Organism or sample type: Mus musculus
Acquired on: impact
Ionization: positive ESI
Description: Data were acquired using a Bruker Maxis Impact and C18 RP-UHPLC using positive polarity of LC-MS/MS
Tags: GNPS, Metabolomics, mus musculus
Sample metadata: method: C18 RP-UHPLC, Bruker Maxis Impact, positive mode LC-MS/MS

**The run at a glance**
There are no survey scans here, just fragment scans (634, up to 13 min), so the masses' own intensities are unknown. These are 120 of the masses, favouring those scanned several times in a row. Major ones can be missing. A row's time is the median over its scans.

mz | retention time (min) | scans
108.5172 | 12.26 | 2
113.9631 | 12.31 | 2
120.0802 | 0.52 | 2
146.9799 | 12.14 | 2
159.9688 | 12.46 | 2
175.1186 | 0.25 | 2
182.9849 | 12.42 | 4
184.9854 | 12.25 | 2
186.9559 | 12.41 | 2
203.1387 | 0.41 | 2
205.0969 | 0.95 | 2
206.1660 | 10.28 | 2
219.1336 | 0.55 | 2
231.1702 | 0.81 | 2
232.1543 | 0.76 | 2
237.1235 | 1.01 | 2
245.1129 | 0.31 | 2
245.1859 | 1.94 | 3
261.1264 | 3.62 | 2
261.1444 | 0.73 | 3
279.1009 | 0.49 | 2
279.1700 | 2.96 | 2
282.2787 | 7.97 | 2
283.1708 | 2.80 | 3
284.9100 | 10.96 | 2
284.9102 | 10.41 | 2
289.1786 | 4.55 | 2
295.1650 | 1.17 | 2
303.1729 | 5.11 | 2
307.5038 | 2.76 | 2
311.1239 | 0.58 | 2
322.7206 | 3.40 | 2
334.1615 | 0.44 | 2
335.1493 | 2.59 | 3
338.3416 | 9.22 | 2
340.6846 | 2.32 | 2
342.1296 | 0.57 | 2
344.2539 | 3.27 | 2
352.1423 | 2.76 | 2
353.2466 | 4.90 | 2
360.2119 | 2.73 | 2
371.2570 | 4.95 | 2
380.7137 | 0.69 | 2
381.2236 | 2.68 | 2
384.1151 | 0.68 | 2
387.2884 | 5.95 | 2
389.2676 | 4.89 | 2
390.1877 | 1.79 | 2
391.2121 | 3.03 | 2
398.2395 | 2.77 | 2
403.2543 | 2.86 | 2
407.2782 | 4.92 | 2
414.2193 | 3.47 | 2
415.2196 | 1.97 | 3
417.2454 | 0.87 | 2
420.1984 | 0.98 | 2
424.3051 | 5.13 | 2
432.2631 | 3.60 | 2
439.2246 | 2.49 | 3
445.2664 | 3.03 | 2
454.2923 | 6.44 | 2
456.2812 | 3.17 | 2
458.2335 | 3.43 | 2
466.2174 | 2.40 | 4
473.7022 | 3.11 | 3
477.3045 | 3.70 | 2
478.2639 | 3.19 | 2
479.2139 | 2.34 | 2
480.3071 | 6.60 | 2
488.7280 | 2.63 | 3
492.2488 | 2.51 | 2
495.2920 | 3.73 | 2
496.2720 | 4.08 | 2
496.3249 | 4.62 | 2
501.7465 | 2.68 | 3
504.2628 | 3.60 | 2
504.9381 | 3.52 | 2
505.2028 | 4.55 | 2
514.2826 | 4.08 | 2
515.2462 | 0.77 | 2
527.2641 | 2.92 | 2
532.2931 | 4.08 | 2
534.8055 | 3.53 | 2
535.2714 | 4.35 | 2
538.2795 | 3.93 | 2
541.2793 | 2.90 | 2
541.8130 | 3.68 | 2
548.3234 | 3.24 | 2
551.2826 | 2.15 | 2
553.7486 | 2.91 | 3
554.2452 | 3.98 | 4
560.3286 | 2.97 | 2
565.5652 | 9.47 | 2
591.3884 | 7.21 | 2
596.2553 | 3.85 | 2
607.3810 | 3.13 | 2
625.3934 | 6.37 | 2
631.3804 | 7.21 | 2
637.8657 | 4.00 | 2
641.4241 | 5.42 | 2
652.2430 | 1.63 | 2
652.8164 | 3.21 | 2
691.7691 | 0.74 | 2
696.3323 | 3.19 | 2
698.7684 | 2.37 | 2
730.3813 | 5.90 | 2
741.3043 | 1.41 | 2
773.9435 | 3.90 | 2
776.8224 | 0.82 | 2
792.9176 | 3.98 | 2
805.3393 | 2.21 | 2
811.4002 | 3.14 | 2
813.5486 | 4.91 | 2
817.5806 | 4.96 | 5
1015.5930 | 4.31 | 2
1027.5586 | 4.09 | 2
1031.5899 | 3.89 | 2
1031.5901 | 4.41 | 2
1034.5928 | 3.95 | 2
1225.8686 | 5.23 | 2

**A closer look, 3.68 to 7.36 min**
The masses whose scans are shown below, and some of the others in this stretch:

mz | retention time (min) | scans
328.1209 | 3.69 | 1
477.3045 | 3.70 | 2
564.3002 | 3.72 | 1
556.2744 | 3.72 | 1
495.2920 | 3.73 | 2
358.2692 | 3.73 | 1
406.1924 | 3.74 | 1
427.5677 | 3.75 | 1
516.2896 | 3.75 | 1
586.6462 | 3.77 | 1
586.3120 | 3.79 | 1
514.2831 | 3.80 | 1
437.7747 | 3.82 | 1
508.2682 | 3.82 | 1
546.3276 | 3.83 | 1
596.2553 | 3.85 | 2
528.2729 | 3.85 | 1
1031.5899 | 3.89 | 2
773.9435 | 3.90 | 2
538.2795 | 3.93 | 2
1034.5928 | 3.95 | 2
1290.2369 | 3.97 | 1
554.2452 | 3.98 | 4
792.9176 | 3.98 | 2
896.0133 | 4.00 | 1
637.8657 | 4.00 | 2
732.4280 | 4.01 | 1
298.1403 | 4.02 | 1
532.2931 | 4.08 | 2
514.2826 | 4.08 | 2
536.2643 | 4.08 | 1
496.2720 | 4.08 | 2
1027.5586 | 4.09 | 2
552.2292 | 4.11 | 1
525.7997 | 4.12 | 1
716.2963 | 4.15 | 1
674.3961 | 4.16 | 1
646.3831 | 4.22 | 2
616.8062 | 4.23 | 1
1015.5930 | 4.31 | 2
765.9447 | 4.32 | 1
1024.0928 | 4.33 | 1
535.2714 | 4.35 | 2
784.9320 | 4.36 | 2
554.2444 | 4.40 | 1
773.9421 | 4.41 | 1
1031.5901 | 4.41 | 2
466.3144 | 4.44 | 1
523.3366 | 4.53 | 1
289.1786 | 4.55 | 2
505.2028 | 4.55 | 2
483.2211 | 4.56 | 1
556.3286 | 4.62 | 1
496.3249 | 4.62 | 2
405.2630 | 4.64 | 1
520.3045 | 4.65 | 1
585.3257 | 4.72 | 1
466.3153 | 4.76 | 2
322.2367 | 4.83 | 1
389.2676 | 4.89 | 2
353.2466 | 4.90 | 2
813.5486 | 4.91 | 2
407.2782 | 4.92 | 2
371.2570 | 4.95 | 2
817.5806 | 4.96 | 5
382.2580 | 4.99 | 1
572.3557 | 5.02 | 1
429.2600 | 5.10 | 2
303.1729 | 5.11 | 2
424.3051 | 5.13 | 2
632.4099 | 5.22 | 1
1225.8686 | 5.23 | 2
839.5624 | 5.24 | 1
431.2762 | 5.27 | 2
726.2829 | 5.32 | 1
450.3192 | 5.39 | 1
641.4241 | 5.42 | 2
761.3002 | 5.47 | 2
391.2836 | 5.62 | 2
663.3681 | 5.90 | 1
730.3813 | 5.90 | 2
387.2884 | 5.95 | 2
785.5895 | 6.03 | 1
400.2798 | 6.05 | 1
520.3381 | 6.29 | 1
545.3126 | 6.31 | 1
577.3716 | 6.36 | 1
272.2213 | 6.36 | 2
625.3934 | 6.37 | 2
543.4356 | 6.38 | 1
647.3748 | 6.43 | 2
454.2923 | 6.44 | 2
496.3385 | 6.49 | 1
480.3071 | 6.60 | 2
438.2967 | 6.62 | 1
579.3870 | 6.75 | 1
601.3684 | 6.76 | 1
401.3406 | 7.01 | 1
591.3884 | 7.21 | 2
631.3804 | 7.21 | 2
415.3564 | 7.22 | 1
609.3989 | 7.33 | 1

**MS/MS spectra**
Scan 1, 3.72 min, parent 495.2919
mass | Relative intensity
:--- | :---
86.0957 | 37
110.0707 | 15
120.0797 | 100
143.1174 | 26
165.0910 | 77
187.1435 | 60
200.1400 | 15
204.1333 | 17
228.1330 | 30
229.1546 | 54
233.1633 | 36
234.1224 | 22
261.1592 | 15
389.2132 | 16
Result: Low-mass fragments fit 143.1174 C7H15N2O+, 110.0707 C5H8N3+, 86.0957 C5H12N+. Commonly read as 110.0707 (histidine immonium), 86.0957 (leucine or isoleucine immonium), though other structures fit.

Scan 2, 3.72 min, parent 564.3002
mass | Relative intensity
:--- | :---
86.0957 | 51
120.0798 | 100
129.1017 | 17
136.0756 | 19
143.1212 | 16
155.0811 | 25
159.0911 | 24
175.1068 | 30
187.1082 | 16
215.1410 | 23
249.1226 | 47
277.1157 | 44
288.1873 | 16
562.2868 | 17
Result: C27H42N5O8+; most likely C27H41N5O8 as [M+H]+. No structure assigned. Confidence 0.90.
Structure candidates for C27H41N5O8 [M+H]+, most likely first:
- CC(C)CC(NC(=O)C(CCC(=O)O)NC(=O)C(N)Cc1ccccc1)C(=O)NCC(=O)NC(C(=O)O)C(C)C (in silico): 0.12
- not listed: 0.88
Peaks:
- 249.1226: C13H17N2O3+
- 175.1068: C7H15N2O3+
- 159.0911: C10H11N2+
- 155.0811: C7H11N2O2+
- 136.0756: C8H10NO+
- 129.1017: C6H13N2O+
- 86.0957: C5H12N+

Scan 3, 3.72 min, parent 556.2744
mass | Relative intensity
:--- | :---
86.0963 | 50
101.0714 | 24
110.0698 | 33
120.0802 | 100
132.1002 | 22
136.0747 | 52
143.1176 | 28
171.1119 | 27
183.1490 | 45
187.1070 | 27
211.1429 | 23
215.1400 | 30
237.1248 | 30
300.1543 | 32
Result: Low-mass fragments fit 171.1119 C8H15N2O2+, 143.1176 C7H15N2O+, 86.0963 C5H12N+. Commonly read as 86.0963 (leucine or isoleucine immonium), though other structures fit.

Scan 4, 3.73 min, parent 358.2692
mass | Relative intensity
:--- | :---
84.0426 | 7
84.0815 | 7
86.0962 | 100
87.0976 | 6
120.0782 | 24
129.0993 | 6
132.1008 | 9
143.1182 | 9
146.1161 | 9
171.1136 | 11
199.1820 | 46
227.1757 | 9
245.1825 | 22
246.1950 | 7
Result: C18H36N3O4+; most likely C18H35N3O4 as [M+H]+. No structure assigned. This scan alone may not settle the call. Confidence 0.92.
Structure candidates for C18H35N3O4 [M+H]+, most likely first:
- Leu-leu-leu, CC(C)CC(N)C(=O)NC(CC(C)C)C(=O)NC(CC(C)C)C(=O)O: 0.12
- Leu-Leu-Ile, CCC(C)C(NC(=O)C(CC(C)C)NC(=O)C(N)CC(C)C)C(=O)O: 0.03
- Ile-Ile-Ile, CCC(C)C(N)C(=O)NC(C(=O)NC(C(=O)O)C(C)CC)C(C)CC: 0.03
- not listed: 0.82
Peaks:
- 246.1950: C15H24N3+
- 146.1161: C7H16NO2+
- 132.1008: C6H14NO2+
- 86.0962: C5H12N+

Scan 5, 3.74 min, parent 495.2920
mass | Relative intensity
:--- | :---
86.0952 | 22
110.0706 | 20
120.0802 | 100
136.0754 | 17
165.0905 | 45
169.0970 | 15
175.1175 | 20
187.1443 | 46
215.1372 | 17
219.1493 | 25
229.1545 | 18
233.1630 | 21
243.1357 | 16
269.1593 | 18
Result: Low-mass fragments fit 165.0905 C10H13O2+, 136.0754 C8H10NO+, 110.0706 C5H8N3+. Commonly read as 136.0754 (tyrosine immonium), 110.0706 (histidine immonium), though other structures fit.

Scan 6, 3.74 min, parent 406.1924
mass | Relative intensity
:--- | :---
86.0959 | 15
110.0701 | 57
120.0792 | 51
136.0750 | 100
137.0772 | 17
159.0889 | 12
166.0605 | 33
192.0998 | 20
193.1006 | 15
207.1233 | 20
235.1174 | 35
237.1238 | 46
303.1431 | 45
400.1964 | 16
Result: Low-mass fragments fit 136.0750 C8H10NO+, 110.0701 C5H8N3+, 86.0959 C5H12N+. Commonly read as 136.0750 (tyrosine immonium), 110.0701 (histidine immonium), 86.0959 (leucine or isoleucine immonium), though other structures fit.

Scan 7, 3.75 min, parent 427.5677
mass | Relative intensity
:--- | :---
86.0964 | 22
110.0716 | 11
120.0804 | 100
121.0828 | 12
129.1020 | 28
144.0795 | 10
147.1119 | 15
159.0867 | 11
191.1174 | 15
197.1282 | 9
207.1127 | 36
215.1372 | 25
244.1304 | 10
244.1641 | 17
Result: Low-mass fragments fit 147.1119 C6H15N2O2+, 144.0795 C10H10N+, 129.1020 C6H13N2O+, 86.0964 C5H12N+. Commonly read as 86.0964 (leucine or isoleucine immonium), though other structures fit.

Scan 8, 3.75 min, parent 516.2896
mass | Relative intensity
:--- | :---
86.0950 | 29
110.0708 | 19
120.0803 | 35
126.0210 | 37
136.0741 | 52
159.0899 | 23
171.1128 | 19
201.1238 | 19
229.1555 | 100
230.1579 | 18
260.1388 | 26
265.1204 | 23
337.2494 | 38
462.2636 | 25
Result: Best ion formula, uncertain: C26H44NO7S+. What was isolated is the M+2 isotope of that ion.

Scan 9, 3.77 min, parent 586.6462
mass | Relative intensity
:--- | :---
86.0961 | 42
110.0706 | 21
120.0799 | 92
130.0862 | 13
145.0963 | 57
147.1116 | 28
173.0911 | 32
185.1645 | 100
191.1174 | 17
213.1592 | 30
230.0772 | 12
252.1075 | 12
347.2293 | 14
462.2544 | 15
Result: Low-mass fragments fit 173.0911 C7H13N2O3+, 147.1116 C6H15N2O2+, 145.0963 C6H13N2O2+, 130.0862 C6H12NO2+, 110.0706 C5H8N3+, 86.0961 C5H12N+. Commonly read as 110.0706 (histidine immonium), 86.0961 (leucine or isoleucine immonium), though other structures fit.

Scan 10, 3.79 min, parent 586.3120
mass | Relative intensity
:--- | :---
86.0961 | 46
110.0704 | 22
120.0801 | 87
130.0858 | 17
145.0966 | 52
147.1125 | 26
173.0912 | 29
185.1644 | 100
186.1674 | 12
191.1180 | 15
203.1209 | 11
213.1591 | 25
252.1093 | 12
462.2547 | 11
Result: Low-mass fragments fit 173.0912 C7H13N2O3+, 147.1125 C6H15N2O2+, 145.0966 C6H13N2O2+, 130.0858 C6H12NO2+, 110.0704 C5H8N3+, 86.0961 C5H12N+. Commonly read as 110.0704 (histidine immonium), 86.0961 (leucine or isoleucine immonium), though other structures fit.

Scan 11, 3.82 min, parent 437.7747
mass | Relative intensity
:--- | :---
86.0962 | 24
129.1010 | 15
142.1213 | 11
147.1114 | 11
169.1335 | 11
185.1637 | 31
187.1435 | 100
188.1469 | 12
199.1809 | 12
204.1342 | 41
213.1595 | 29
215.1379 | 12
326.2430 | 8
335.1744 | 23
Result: Low-mass fragments fit 169.1335 C9H17N2O+, 147.1114 C6H15N2O2+, 86.0962 C5H12N+. Commonly read as 86.0962 (leucine or isoleucine immonium), though other structures fit.

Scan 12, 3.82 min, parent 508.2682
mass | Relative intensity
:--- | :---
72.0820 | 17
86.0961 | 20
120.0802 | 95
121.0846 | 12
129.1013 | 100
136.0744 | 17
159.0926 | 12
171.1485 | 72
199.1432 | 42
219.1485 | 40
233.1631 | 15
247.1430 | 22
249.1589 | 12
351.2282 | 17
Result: Low-mass fragments fit 171.1485 C9H19N2O+, 86.0961 C5H12N+. Commonly read as 86.0961 (leucine or isoleucine immonium), though other structures fit.

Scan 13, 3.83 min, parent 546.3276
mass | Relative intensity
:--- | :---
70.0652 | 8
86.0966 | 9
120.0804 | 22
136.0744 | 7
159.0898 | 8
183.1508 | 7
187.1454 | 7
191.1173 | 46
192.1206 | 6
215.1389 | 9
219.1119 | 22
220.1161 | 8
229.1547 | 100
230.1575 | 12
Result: C28H44N5O6+; most likely C28H43N5O6 as [M+H]+. No structure assigned.

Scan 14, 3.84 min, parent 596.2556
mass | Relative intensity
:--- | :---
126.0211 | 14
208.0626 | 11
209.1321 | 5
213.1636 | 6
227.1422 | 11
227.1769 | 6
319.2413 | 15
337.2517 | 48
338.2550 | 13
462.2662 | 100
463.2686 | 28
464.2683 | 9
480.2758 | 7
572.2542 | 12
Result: [M+H]+ of C26H45NO10S2; a weak lead is 3-Sulfocholyltaurine, CC(CCC(=O)NCCS(=O)(=O)O)C1CCC2C3C(O)CC4CC(OS(=O)(=O)O)CCC4(C)C3CC(O)C12C or something close to it. Confidence 0.52. Class: Steroids and steroid derivatives.
Structure candidates for C26H45NO10S2 [M+H]+, most likely first:
- 3-Sulfocholyltaurine, CC(CCC(=O)NCCS(=O)(=O)O)C1CCC2C3C(O)CC4CC(OS(=O)(=O)O)CCC4(C)C3CC(O)C12C: 0.40
- CC(CCC(=O)NCCS(=O)(=O)O)C1CCC2C3C(OS(=O)(=O)O)CC4CC(O)CCC4(C)C3CC(O)C12C: 0.13
- CC(CCC(=O)NCCS(=O)(=O)O)C1CCC2C3C(OS(=O)(=O)O)C(O)C4CC(O)CCC4(C)C3CCC12C: 0.06
- not listed: 0.41
Peaks:
- 480.2758: C22H42NO10+
- 337.2517: C24H33O+
- 319.2413: C24H31+
- 227.1422: C16H19O+
- 213.1636: C16H21+
- 209.1321: C16H17+
- 208.0626: C7H14NO4S+
- 126.0211: C2H8NO3S+

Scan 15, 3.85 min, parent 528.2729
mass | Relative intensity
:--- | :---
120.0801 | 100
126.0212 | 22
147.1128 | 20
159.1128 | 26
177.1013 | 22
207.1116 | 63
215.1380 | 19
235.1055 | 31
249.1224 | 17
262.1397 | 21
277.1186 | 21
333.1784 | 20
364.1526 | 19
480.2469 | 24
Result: No confident match or formula.

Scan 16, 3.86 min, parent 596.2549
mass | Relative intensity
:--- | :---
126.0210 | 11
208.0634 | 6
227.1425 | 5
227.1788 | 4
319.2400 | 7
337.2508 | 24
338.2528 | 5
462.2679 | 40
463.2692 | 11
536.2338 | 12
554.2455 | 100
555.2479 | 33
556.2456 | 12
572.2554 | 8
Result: C26H46NO10S2+; most likely C26H45NO10S2 as [M+H]+. No structure assigned.

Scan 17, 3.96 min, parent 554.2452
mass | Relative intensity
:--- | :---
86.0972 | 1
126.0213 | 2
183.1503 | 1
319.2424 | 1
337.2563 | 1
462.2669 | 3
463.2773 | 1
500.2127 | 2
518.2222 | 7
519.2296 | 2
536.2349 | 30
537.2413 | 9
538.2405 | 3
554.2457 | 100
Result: Precursor loses H2O to 536.2349, 2 H2O to 518.2222.

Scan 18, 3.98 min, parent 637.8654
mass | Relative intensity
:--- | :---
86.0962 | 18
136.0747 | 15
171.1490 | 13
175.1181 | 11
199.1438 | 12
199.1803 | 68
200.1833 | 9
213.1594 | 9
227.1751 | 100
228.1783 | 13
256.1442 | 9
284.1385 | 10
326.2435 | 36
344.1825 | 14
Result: Low-mass fragments fit 171.1490 C9H19N2O+, 86.0962 C5H12N+. Commonly read as 86.0962 (leucine or isoleucine immonium), though other structures fit.

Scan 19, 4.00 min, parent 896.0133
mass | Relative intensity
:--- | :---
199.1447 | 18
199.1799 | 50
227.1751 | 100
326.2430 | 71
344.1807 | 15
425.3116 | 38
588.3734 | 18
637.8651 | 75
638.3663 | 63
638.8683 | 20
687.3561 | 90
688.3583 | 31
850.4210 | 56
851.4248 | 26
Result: No annotation.

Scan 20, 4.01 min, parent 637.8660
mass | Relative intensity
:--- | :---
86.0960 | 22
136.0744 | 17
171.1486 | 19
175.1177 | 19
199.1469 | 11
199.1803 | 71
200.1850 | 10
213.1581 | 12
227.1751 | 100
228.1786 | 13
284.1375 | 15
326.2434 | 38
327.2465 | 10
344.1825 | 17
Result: Low-mass fragments fit 171.1486 C9H19N2O+, 86.0960 C5H12N+. Commonly read as 86.0960 (leucine or isoleucine immonium), though other structures fit.

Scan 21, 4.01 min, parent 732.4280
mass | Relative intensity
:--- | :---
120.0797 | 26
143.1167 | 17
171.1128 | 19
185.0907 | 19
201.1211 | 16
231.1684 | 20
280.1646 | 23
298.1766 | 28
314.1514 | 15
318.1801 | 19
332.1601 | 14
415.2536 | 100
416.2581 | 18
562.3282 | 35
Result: C36H58N7O9+; most likely C36H57N7O9 as [M+H]+. No structure assigned. Confidence 0.90.
Peaks:
- 415.2536: C19H35N4O6+
- 318.1801: C17H24N3O3+
- 314.1514: C22H20NO+
- 298.1766: C15H20N7+
- 280.1646: C14H22N3O3+
- 231.1684: C11H23N2O3+
- 185.0907: C8H13N2O3+
- 171.1128: C8H15N2O2+
- 143.1167: C7H15N2O+

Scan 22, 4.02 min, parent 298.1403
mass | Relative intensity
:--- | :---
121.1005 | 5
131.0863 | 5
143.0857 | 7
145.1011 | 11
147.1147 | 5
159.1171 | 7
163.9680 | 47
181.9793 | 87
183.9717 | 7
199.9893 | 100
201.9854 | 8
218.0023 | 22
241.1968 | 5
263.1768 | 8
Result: Low-mass fragments fit 145.1011 C11H13+, 121.1005 C9H13+.

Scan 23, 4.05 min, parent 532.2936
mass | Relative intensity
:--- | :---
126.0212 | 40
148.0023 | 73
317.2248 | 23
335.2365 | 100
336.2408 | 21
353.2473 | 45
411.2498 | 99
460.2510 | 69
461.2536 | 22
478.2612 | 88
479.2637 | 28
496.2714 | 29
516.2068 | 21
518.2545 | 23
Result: Best ion formula, uncertain: C26H46NO8S+. Confidence 0.57.
Peaks:
- 496.2714: C26H42NO6S+ (2 H2O lost)
- 478.2612: C26H40NO5S+ (3 H2O lost)
- 460.2510: C26H38NO4S+
- 353.2473: C24H33O2+
- 335.2365: C24H31O+
- 317.2248: C24H29+
- 126.0212: C2H8NO3S+

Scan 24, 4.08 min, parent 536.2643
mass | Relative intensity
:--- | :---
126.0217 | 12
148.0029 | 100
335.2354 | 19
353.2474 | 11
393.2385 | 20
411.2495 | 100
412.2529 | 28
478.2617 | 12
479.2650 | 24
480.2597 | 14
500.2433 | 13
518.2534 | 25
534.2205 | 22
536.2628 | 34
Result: Ion formula C26H43NNaO7S+; adduct and structure open. This scan alone may not settle the call. Confidence 0.97.
Peaks:
- 536.2628: C26H43NNaO7S+ (precursor)
- 518.2534: C26H41NNaO6S+ (H2O lost)
- 479.2650: C24H42NNaO5S+•
- 478.2617: C26H40NO5S+
- 411.2495: C24H36NaO4+
- 126.0217: C2H8NO3S+

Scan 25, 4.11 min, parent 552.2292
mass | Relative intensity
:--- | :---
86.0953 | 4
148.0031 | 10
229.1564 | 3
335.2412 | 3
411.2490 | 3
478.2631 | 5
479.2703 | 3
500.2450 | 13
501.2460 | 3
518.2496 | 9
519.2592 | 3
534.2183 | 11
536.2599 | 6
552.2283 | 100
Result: Precursor loses H2O to 534.2183. Low-mass fragments fit 86.0953 C5H12N+. Commonly read as 86.0953 (leucine or isoleucine immonium), though other structures fit.

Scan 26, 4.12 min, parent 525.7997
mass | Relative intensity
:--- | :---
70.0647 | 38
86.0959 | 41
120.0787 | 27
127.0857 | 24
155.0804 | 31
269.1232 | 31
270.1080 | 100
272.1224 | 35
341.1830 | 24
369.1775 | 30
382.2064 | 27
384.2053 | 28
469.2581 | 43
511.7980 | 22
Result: Low-mass fragments fit 86.0959 C5H12N+, 70.0647 C4H8N+. Commonly read as 86.0959 (leucine or isoleucine immonium), 70.0647 (proline immonium), though other structures fit.

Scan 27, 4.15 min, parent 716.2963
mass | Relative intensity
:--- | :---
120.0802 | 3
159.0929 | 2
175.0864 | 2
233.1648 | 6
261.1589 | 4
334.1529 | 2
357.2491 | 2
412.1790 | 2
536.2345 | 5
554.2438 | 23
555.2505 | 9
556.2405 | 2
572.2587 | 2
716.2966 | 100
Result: Precursor loses C6H10O5 to 554.2438.

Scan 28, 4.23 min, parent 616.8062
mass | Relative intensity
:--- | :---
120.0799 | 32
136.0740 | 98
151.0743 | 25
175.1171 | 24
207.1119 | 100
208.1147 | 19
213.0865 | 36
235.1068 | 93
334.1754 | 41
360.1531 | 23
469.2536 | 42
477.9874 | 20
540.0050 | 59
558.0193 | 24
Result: No annotation.

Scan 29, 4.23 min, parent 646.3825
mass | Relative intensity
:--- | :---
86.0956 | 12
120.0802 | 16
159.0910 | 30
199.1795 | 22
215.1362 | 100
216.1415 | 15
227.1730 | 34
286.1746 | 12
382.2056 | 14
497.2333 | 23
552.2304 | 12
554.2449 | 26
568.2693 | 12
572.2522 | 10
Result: Low-mass fragments fit 159.0910 C10H11N2+, 86.0956 C5H12N+. Commonly read as 159.0910 (tryptophan immonium), though other structures fit.

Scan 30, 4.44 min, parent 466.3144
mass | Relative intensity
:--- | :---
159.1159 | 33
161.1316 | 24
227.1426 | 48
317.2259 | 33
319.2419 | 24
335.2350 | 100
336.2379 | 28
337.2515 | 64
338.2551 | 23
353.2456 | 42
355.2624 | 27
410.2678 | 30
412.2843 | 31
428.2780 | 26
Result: C26H44NO6+; most likely C26H43NO6 as [M+H]+. No structure assigned. Confidence 0.91. Class: Steroids and steroid derivatives.
Structure candidates for C26H43NO6 [M+H]+, most likely first:
- glycohyocholic acid, CC(CCC(=O)NCC(=O)O)C1CCC2C3C(O)C(O)C4CC(O)CCC4(C)C3CCC12C: 0.18
- glycocholic acid, CC(CCC(=O)NCC(=O)O)C1CCC2C3C(O)CC4CC(O)CCC4(C)C3CC(O)C12C: 0.05
- CC(CCC(=O)O)C1CCC2C3C(O)CC4CC(O)CC(C(=O)CN)C4(C)C3CC(O)C12C: 0.04
- not listed: 0.73
Peaks:
- 412.2843: C26H38NO3+ (3 H2O lost)
- 355.2624: C24H35O2+
- 353.2456: C24H33O2+
- 337.2515: C24H33O+
- 335.2350: C24H31O+
- 319.2419: C24H31+
- 317.2259: C24H29+
- 227.1426: C16H19O+
- 161.1316: C12H17+
- 159.1159: C12H15+

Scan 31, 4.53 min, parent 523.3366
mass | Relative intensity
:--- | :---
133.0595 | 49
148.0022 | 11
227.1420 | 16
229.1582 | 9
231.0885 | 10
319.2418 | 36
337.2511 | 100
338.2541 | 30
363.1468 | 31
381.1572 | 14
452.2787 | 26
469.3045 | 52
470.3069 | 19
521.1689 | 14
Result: Formula C28H46N2O7, ion [M+H]+. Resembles Asn-CA (CC(CCC(=O)NC(CC(N)=O)C(=O)O)C1CCC2C3C(O)CC4CC(O)CCC4(C)C3CC(O)C12C) but not peak for peak; possibly an isomer.
Peaks:
- 469.3045: C28H41N2O4+ (3 H2O lost)
- 452.2787: C28H38NO4+
- 229.1582: C16H21O+
- 227.1420: C16H19O+
- 133.0595: C4H9N2O3+

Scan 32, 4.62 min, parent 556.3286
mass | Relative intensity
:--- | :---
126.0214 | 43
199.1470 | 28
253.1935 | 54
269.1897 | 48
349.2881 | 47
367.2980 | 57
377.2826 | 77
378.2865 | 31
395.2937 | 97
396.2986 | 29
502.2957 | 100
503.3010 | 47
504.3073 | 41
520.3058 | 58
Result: C29H50NO7S+; most likely C29H49NO7S as [M+H]+. No structure assigned. Confidence 0.85. Class: Steroids and steroid derivatives.
Structure candidates for C29H49NO7S [M+H]+, most likely first:
- CC(=CCCC(C)C1CCC2C3C(O)C(O)C4CC(O)CCC4(C)C3CCC12C)C(=O)NCCS(=O)(=O)O (in silico): 0.07
- CC(CCCC(C)C1CCC2C3C(=O)CC4CC(O)CCC4(C)C3CC(O)C12C)C(=O)NCCS(=O)(=O)O (in silico): 0.03
- not listed: 0.90
Peaks:
- 520.3058: C29H46NO5S+ (2 H2O lost)
- 502.2957: C29H44NO4S+ (3 H2O lost)
- 395.2937: C27H39O2+
- 377.2826: C27H37O+
- 367.2980: C26H39O+
- 349.2881: C26H37+
- 269.1897: C19H25O+
- 253.1935: C19H25+
- 199.1470: C15H19+
- 126.0214: C2H8NO3S+

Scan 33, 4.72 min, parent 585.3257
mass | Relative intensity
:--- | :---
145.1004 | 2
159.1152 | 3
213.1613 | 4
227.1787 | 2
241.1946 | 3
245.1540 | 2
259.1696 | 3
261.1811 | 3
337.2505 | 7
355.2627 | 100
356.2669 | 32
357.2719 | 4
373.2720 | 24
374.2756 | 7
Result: [M+H]+ of Cholic acid glucuronide (C30H48O11); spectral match. C12CC(OC3OC(C(=O)O)C(O)C(O)C3O)CCC1(C)C1CC(O)C3(C)C(C(C)CCC(=O)O)CCC3C1C(O)C2 A positional isomer or stereoisomer could give the same spectrum. Class: Steroids and steroid derivatives.
Peaks:
- 373.2720: C24H37O3+
- 355.2627: C24H35O2+
- 241.1946: C18H25+
- 227.1787: C17H23+
- 159.1152: C12H15+
- 145.1004: C11H13+

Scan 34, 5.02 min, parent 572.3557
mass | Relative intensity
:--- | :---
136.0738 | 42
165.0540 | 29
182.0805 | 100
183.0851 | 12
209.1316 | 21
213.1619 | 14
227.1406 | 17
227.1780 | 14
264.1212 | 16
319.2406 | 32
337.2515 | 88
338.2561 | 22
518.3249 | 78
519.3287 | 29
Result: [M+H]+, C33H49NO7, CC(CCC(=O)NC(Cc1ccc(O)cc1)C(=O)O)C1CCC2C3C(O)CC4CC(O)CCC4(C)C3CC(O)C12C, Tyr-CA [level 2].
Peaks:
- 518.3249: C33H44NO4+ (3 H2O lost)
- 337.2515: C24H33O+
- 319.2406: C24H31+
- 264.1212: C14H18NO4+
- 227.1780: C17H23+
- 213.1619: C16H21+
- 209.1316: C16H17+
- 182.0805: C9H12NO3+
- 165.0540: C9H9O3+

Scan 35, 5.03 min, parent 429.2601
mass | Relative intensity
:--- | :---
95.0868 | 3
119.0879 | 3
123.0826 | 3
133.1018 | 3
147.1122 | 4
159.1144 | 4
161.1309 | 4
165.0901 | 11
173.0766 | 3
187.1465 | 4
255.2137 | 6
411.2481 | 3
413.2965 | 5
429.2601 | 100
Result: Best ion formula, uncertain: C24H38NaO5+. Confidence 0.66.
Peaks:
- 429.2601: C24H38NaO5+ (precursor)
- 411.2481: C24H36NaO4+ (H2O lost)
- 187.1465: C14H19+
- 173.0766: C6H14NaO4+
- 165.0901: C10H13O2+
- 161.1309: C12H17+

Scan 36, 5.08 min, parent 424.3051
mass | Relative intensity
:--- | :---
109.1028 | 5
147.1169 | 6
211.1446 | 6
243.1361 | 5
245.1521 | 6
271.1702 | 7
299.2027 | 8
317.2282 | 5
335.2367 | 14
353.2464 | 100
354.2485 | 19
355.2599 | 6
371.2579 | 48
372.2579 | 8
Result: Best ion formula, uncertain: C24H42NO5+. This scan alone may not settle the call. Confidence 0.74.
Peaks:
- 371.2579: C24H35O3+ (2 H2O + NH3 lost)
- 353.2464: C24H33O2+
- 335.2367: C24H31O+
- 147.1169: C11H15+

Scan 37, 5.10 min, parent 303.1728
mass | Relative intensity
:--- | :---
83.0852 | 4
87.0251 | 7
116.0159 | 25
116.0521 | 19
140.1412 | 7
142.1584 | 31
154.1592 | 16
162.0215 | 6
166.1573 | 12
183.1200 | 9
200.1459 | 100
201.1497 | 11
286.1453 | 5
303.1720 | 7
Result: Likely 2-[(2-octyl-1,3-thiazolidine-4-carbonyl)amino]acetic acid, CCCCCCCCC1NC(C(=O)NCC(=O)O)CS1 or a close isomer (C14H26N2O3S, [M+H]+). Confidence 0.70. Class: Carboxylic acids and derivatives.
Peaks:
- 303.1720: C14H27N2O3S+ (precursor)
- 286.1453: C14H24NO3S+ (NH3 lost)
- 200.1459: C11H22NS+
- 183.1200: C11H19S+
- 166.1573: C11H20N+
- 162.0215: C5H8NO3S+
- 154.1592: C10H20N+
- 142.1584: C9H20N+
- 116.0521: C5H10NS+
- 116.0159: C4H6NOS+
- 87.0251: C4H7S+
- 83.0852: C6H11+

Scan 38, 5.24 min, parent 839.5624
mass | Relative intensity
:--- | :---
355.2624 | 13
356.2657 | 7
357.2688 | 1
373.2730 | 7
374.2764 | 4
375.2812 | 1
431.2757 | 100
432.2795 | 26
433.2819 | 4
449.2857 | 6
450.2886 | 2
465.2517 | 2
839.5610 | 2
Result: Ion formula C48H80NaO10+; adduct and structure open. Confidence 1.00.
Peaks:
- 839.5610: C48H80NaO10+ (precursor)
- 373.2730: C24H37O3+
- 355.2624: C24H35O2+

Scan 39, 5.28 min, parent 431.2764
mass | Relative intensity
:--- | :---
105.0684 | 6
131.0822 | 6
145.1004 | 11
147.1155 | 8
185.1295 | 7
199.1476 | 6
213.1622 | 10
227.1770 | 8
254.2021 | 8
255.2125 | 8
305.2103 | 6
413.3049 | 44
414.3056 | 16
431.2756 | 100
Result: Best ion formula, uncertain: C24H40NaO5+.

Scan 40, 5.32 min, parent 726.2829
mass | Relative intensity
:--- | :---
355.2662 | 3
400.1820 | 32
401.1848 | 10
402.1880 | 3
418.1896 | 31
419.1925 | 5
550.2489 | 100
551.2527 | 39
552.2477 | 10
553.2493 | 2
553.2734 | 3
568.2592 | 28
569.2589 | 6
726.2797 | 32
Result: Formula candidates: C40H44N3O8S+ 0.10. Precursor loses C6H8O6 to 550.2489.

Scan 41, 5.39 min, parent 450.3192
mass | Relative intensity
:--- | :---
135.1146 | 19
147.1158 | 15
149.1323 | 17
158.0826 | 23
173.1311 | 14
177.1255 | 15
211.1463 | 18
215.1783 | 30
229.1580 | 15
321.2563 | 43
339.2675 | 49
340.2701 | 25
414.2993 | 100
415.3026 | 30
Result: [M+H]+ of glycodeoxycholic acid (C26H43NO5); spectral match. CC(CCC(=O)NCC(=O)O)C1CCC2C3CCC4CC(O)CCC4(C)C3CC(O)C12C.
Peaks:
- 414.2993: C26H40NO3+ (2 H2O lost)
- 339.2675: C24H35O+
- 321.2563: C24H33+
- 229.1580: C16H21O+
- 215.1783: C16H23+
- 211.1463: C16H19+
- 177.1255: C12H17O+
- 173.1311: C13H17+
- 149.1323: C11H17+
- 147.1158: C11H15+

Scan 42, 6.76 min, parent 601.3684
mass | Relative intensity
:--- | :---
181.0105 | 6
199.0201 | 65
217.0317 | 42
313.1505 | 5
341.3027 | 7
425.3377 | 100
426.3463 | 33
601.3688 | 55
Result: Ion formula C33H54NaO8+; adduct and structure open. This ion alone may not settle the call. Confidence 0.97.
Peaks:
- 601.3688: C33H54NaO8+ (precursor)
- 425.3377: C27H46NaO2+
- 341.3027: C21H41O3+
- 217.0317: C6H10NaO7+
- 199.0201: C6H8NaO6+
- 181.0105: C6H6NaO5+

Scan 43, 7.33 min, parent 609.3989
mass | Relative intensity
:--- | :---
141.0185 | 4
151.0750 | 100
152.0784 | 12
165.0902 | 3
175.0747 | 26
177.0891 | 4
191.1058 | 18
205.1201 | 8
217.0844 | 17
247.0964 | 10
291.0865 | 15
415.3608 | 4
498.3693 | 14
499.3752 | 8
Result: C34H57O9+; most likely C34H56O9 as [M+H]+. No structure assigned. Confidence 0.91.
Peaks:
- 499.3752: C32H51O4+
- 498.3693: C32H50O4+•
- 247.0964: C14H15O4+
- 217.0844: C13H13O3+
- 191.1058: C12H15O2+
- 175.0747: C11H11O2+
- 151.0750: C9H11O2+

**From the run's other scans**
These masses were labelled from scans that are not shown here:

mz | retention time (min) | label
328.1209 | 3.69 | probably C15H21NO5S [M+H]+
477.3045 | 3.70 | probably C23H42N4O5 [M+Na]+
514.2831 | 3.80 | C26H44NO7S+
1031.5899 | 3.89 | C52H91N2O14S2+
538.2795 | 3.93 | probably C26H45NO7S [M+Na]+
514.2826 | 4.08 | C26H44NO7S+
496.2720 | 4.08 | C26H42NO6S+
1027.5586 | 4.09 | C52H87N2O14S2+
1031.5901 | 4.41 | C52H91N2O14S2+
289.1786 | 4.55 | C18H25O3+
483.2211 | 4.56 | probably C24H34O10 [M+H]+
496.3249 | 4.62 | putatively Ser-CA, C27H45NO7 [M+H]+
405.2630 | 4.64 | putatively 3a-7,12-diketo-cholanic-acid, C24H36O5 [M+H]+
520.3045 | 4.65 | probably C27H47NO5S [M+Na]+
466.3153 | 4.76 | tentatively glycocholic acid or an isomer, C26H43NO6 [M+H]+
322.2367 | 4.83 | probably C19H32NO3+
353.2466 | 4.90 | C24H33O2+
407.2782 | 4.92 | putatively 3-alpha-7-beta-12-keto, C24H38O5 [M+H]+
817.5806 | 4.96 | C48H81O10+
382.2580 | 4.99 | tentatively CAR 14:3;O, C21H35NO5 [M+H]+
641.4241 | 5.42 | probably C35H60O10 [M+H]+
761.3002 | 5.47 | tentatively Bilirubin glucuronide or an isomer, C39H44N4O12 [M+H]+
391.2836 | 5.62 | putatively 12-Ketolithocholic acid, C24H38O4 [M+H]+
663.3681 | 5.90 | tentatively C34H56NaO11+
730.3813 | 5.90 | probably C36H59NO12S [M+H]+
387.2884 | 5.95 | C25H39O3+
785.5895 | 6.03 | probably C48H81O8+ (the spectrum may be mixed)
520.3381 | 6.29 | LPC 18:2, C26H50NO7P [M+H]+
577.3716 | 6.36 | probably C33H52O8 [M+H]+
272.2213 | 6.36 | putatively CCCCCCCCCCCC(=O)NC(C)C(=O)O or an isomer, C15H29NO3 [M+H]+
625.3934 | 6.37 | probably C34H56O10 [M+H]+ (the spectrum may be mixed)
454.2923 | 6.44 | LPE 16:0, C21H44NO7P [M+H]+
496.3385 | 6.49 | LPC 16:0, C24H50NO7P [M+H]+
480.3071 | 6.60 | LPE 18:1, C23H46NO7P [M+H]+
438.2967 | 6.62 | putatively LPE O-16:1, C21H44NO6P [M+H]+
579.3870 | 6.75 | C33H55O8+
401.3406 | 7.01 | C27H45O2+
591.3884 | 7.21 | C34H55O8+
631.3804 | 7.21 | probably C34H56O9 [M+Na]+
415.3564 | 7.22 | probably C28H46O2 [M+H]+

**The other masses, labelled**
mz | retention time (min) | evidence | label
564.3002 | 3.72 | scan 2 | probably C27H41N5O8 [M+H]+
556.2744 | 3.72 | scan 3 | unknown
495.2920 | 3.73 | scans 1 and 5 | unknown
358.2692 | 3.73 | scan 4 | probably C18H35N3O4 [M+H]+
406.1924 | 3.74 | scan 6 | unknown
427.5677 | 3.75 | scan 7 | unknown
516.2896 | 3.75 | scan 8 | perhaps an isotope peak of C26H44NO7S+
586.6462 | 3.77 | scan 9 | unknown
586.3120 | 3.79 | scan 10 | unknown
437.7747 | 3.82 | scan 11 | unknown
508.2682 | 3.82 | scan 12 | unknown
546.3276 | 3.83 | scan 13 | probably C28H43N5O6 [M+H]+
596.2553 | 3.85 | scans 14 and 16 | tentatively 3-Sulfocholyltaurine or an isomer, C26H45NO10S2 [M+H]+
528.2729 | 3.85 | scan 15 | unknown
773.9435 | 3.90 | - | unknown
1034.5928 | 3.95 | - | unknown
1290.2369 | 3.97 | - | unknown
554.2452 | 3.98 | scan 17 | unknown
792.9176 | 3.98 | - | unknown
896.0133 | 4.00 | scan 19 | unknown
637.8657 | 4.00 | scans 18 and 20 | unknown
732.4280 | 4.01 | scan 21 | probably C36H57N7O9 [M+H]+
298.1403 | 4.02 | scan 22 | unknown
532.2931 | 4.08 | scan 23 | tentatively C26H46NO8S+
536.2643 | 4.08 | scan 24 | probably C26H43NNaO7S+
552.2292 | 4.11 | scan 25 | unknown
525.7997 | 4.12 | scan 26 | unknown
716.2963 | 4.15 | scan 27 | unknown
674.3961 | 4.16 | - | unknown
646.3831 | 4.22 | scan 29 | unknown
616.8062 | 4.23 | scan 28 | unknown
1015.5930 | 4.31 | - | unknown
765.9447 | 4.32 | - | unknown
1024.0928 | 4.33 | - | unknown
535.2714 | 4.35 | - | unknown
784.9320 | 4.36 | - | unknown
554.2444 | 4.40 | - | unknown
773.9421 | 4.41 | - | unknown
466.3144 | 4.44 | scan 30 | probably C26H43NO6 [M+H]+
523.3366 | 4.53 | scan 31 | tentatively Asn-CA or an isomer, C28H46N2O7 [M+H]+
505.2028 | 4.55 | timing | probably [M+Na]+ of the molecule that gives 483.2211 (C24H34O10)
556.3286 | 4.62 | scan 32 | probably C29H49NO7S [M+H]+
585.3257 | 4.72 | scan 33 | putatively Cholic acid glucuronide or an isomer, C30H48O11 [M+H]+
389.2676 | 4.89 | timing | probably [M+H-H2O]+ of the molecule that gives 407.2782 (putatively 3-alpha-7-beta-12-keto)
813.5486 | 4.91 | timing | probably [2M+H]+ of the molecule that gives 407.2782 (putatively 3-alpha-7-beta-12-keto)
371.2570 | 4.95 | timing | probably [M+H-2H2O]+ of the molecule that gives 407.2782 (putatively 3-alpha-7-beta-12-keto)
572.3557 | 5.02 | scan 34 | putatively Tyr-CA, C33H49NO7 [M+H]+
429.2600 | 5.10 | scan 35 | tentatively C24H38NaO5+
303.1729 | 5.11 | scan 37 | likely 2-[(2-octyl-1,3-thiazolidine-4-carbonyl)amino]acetic acid or an isomer, C14H26N2O3S [M+H]+
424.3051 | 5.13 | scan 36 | tentatively C24H42NO5+
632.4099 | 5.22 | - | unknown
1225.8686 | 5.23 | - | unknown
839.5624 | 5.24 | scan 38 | C48H80NaO10+
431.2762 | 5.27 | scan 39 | tentatively C24H40NaO5+
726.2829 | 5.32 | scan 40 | unknown
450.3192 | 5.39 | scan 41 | putatively glycodeoxycholic acid, C26H43NO5 [M+H]+
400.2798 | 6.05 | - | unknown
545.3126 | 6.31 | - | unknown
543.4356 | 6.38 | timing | probably [2M+H]+ of the molecule that gives 272.2213 (putatively CCCCCCCCCCCC(=O)NC(C)C(=O)O or an isomer)
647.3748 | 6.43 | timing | probably [M+Na]+ of the molecule that gives 625.3934 (C34H56O10)
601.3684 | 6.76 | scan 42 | probably C33H54NaO8+
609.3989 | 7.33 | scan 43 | probably C34H56O9 [M+H]+

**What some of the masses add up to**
- At 4.56 min, 2 masses probably come from one molecule, C24H34O10: 483.2211 [M+H]+ and 505.2028 [M+Na]+.
- At 4.92 min, 4 masses probably come from one molecule, putatively 3-alpha-7-beta-12-keto (C24H38O5): 407.2782 [M+H]+, 389.2676 [M+H-H2O]+, 371.2570 [M+H-2H2O]+ and 813.5486 [2M+H]+.
- At 6.36 min, 2 masses probably come from one molecule, putatively CCCCCCCCCCCC(=O)NC(C)C(=O)O or an isomer (C15H29NO3): 272.2213 [M+H]+ and 543.4356 [2M+H]+.
- At 6.37 min, 2 masses probably come from one molecule, C34H56O10: 625.3934 [M+H]+ and 647.3748 [M+Na]+.